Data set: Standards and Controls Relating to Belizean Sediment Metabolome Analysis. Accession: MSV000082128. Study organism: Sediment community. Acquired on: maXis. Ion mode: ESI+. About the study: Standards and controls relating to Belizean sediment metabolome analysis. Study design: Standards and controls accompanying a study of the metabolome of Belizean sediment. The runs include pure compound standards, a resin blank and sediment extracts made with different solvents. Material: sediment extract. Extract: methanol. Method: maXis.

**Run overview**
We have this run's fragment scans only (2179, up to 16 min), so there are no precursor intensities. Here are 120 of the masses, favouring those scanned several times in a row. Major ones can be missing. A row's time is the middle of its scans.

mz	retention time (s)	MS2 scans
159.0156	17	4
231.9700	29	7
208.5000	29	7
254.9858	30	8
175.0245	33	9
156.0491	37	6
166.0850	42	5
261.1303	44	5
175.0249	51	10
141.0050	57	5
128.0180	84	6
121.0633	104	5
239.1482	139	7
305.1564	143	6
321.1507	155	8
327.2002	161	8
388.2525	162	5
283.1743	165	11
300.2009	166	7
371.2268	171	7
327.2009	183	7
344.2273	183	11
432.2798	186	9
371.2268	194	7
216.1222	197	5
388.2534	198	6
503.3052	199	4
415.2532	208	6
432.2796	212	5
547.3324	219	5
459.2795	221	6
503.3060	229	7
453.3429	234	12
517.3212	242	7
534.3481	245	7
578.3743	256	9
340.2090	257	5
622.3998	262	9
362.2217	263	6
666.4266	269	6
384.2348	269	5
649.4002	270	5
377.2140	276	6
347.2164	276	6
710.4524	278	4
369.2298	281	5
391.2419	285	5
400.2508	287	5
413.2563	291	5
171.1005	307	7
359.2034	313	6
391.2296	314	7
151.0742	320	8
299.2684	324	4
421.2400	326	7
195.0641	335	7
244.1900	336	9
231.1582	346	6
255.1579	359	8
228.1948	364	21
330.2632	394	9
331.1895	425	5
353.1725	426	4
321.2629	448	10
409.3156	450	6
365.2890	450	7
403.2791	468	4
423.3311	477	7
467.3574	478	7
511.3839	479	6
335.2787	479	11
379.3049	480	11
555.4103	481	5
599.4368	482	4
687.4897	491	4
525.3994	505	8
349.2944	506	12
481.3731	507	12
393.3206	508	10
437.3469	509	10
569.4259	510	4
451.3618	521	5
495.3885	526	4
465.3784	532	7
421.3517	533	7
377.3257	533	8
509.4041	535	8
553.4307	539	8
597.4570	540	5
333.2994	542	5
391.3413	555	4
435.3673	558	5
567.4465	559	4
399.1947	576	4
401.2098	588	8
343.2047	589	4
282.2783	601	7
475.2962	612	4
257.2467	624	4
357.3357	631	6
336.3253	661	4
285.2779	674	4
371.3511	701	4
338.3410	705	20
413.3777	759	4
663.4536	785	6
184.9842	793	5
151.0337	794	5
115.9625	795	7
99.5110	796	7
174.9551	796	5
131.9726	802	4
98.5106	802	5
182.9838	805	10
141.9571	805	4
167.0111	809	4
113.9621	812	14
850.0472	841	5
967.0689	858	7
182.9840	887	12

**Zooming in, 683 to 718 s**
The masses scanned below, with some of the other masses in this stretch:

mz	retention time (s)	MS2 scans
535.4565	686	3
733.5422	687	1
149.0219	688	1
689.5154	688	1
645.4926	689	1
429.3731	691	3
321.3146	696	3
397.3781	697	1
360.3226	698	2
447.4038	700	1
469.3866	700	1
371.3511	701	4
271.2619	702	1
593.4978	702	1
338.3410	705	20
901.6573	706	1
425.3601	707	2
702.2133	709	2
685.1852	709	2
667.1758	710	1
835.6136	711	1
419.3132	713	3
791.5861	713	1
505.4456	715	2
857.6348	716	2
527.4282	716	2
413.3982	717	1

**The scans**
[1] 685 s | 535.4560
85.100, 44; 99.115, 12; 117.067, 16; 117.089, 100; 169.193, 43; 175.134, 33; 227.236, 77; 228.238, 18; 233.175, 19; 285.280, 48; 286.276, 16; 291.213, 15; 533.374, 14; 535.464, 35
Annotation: Ion formula probably C30H63O7+.

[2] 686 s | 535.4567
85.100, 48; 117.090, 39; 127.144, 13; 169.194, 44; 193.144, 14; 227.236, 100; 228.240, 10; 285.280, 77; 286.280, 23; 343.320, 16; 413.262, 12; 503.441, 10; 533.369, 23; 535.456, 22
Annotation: Small ions: 169.194 C12H25+, 85.100 C6H13+.

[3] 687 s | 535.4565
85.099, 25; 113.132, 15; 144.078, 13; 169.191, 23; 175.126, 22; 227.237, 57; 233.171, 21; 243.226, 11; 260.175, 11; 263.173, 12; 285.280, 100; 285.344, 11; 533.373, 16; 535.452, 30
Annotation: Small ions: 113.132 C8H17+.

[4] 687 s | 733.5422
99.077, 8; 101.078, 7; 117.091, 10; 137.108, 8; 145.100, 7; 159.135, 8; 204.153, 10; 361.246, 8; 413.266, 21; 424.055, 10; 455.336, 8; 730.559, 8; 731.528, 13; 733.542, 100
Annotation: Small ions: 145.100 C11H13+, 117.091 C6H13O2+.

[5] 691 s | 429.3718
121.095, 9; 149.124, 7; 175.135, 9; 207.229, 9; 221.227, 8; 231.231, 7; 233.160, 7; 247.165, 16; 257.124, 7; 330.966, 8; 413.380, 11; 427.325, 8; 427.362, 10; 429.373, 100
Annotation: No annotation.

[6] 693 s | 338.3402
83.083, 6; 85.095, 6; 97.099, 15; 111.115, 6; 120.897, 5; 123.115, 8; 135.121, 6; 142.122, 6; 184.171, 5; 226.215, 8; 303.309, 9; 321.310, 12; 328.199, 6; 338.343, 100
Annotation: Small ions: 142.122 C8H16NO+.

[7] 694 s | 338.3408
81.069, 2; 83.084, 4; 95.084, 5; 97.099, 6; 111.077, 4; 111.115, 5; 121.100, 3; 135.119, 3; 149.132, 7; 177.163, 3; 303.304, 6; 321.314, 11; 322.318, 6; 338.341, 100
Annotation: Composition C22H44NO+; not identified further. Possibly formed in the source.

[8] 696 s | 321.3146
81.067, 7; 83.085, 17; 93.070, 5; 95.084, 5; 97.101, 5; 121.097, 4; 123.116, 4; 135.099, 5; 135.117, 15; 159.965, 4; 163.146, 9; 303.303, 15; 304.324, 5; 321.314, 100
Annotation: Composition C22H41O+; not identified further. Possibly formed in the source. (p = 0.96).
Annotated peaks:
  321.314 C22H41O+ precursor
  303.303 C22H39+
  135.117 C10H15+
  123.116 C9H15+
  97.101 C7H13+
  95.084 C7H11+
  93.070 C7H9+
  83.085 C6H11+

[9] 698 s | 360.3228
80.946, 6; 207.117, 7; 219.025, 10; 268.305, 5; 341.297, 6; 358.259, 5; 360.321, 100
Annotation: Composition C22H43NNaO+; not identified further. Another ion of the same compound would help confirm this.

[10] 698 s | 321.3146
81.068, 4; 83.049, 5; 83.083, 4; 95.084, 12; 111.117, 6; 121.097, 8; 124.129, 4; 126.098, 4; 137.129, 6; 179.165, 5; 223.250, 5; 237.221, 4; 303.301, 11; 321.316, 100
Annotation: Small ions: 121.097 C4H13N2O2+, 111.117 C8H15+, 83.049 C5H7O+.

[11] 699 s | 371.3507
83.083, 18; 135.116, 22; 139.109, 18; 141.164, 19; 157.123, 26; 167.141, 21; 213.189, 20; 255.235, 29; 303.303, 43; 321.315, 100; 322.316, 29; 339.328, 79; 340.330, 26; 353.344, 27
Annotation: Ion formula probably C23H47O3+. This scan alone may not settle the call.

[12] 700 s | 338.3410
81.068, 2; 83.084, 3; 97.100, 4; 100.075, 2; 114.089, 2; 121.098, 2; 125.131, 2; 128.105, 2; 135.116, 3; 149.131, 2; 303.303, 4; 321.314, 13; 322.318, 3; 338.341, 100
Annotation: C22H44NO+; most likely C22H43NO as [M+H]+. No structure assigned. This scan alone may not settle the call. (p = 0.93).
Annotated peaks:
  338.341 C22H44NO+ precursor
  321.314 C22H41O+
  303.303 C22H39+
  149.131 C11H17+
  135.116 C10H15+
  128.105 C7H14NO+
  125.131 C9H17+
  100.075 C5H10NO+
  97.100 C7H13+
  83.084 C6H11+

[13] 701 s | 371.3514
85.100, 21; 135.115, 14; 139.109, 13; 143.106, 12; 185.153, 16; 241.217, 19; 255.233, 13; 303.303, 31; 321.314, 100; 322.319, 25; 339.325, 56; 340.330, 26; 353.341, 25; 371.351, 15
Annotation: Ion formula probably C23H47O3+. This scan alone may not settle the call. (p = 0.81).
Annotated peaks:
  371.351 C23H47O3+ precursor
  321.314 C22H41O+
  303.303 C22H39+
  185.153 C11H21O2+
  143.106 C8H15O2+
  85.100 C6H13+

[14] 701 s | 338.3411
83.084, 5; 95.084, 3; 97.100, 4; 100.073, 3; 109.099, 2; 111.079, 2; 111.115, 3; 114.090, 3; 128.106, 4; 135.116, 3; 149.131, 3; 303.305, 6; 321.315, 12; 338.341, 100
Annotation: Composition C22H44NO+; not identified further. This scan alone may not settle the call.

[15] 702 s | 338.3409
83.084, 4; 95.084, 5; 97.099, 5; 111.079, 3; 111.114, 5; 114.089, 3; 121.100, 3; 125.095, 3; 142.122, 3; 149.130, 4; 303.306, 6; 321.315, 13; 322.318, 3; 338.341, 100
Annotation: Composition C22H44NO+; not identified further.

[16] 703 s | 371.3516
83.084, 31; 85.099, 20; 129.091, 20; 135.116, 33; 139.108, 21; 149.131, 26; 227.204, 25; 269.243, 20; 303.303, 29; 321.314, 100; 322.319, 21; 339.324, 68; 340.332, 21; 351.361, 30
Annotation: Ion formula probably C23H47O3+.

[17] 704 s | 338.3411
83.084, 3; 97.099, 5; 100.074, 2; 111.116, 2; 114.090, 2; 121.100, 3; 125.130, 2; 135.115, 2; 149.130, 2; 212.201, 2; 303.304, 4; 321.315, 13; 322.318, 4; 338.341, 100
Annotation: Small ions: 121.100 C9H13+, 114.090 C6H12NO+, 111.116 C8H15+.

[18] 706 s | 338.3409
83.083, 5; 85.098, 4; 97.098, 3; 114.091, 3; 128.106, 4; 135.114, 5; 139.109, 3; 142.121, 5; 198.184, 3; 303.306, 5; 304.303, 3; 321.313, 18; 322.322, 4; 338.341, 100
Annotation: C22H44NO+; most likely C22H43NO as [M+H]+. No structure assigned.

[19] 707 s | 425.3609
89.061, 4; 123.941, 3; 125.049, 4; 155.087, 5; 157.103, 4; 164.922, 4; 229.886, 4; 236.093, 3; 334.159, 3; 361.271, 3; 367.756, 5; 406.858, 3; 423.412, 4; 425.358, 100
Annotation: Ion formula probably C24H50NaO4+. Another ion of the same compound would help confirm this.

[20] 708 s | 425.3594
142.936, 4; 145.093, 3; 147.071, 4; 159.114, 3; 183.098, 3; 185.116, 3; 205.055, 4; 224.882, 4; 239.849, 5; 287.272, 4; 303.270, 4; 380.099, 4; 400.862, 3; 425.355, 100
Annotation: Composition C24H50NaO4+; not identified further. Another ion of the same compound would help confirm this.

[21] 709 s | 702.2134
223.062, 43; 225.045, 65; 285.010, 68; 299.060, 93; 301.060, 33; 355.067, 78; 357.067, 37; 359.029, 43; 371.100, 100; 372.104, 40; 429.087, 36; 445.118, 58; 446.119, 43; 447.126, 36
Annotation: Unassigned.

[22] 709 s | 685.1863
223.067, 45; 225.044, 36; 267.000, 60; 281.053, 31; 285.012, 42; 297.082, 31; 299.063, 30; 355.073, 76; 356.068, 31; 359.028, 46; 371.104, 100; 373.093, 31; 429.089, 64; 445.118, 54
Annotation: Ranked ion formulas (unconfirmed): C32H33N2O15+, score 0.37.

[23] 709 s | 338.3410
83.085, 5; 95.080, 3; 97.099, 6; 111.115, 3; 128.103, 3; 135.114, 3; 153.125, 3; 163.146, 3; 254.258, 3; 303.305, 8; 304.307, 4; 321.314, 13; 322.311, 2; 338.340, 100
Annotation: Likely the lipid FA 22:1 amide (C22H43NO, [M+H]+).

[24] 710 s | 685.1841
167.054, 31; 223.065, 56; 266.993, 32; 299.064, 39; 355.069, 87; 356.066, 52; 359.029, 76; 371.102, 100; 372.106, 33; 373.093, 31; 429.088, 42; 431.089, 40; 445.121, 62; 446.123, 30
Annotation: Not annotated.

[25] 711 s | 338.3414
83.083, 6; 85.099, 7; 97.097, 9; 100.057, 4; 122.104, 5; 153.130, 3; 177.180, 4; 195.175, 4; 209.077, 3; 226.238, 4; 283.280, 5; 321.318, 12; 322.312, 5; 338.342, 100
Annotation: No annotation.

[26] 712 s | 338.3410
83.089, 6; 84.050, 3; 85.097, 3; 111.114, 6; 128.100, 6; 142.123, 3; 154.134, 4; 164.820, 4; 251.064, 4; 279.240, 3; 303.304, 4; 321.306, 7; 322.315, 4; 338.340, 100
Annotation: Ion formula probably C22H44NO+.

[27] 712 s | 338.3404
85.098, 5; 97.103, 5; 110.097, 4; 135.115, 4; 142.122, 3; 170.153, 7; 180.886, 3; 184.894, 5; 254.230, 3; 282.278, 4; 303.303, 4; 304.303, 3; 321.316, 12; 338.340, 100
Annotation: Composition C22H44NO+; not identified further.

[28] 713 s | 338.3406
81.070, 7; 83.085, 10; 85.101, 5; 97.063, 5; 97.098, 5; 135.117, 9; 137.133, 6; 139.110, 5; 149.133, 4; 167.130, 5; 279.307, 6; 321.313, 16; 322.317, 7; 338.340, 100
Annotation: Tentatively the lipid FA 22:1 amide (C22H43NO, [M+H]+).

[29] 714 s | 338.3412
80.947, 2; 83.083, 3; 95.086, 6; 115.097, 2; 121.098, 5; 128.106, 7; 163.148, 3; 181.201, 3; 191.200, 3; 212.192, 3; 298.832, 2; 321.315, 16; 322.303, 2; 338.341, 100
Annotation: Ion formula probably C22H44NO+.

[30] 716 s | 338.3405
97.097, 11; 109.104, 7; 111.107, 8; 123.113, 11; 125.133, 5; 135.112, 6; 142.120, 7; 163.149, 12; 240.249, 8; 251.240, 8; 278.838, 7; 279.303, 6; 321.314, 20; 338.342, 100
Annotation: Unassigned.

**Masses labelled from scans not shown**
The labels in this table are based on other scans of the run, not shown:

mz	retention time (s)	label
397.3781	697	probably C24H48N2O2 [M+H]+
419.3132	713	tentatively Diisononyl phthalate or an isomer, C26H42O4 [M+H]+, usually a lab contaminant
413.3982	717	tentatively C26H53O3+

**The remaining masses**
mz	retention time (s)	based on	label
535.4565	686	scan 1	tentatively C30H63O7+
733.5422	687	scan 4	not assigned
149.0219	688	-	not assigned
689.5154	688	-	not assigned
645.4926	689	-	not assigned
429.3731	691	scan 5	not assigned
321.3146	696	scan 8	C22H41O+
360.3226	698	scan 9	probably C22H43NNaO+
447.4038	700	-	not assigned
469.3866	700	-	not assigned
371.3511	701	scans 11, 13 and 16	tentatively C23H47O3+
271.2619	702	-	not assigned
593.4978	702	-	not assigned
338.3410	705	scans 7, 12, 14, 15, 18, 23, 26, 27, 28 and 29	likely FA 22:1 amide, C22H43NO [M+H]+, usually a lab contaminant
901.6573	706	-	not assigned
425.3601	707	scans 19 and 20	tentatively C24H50NaO4+
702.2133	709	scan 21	not assigned
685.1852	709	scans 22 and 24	not assigned
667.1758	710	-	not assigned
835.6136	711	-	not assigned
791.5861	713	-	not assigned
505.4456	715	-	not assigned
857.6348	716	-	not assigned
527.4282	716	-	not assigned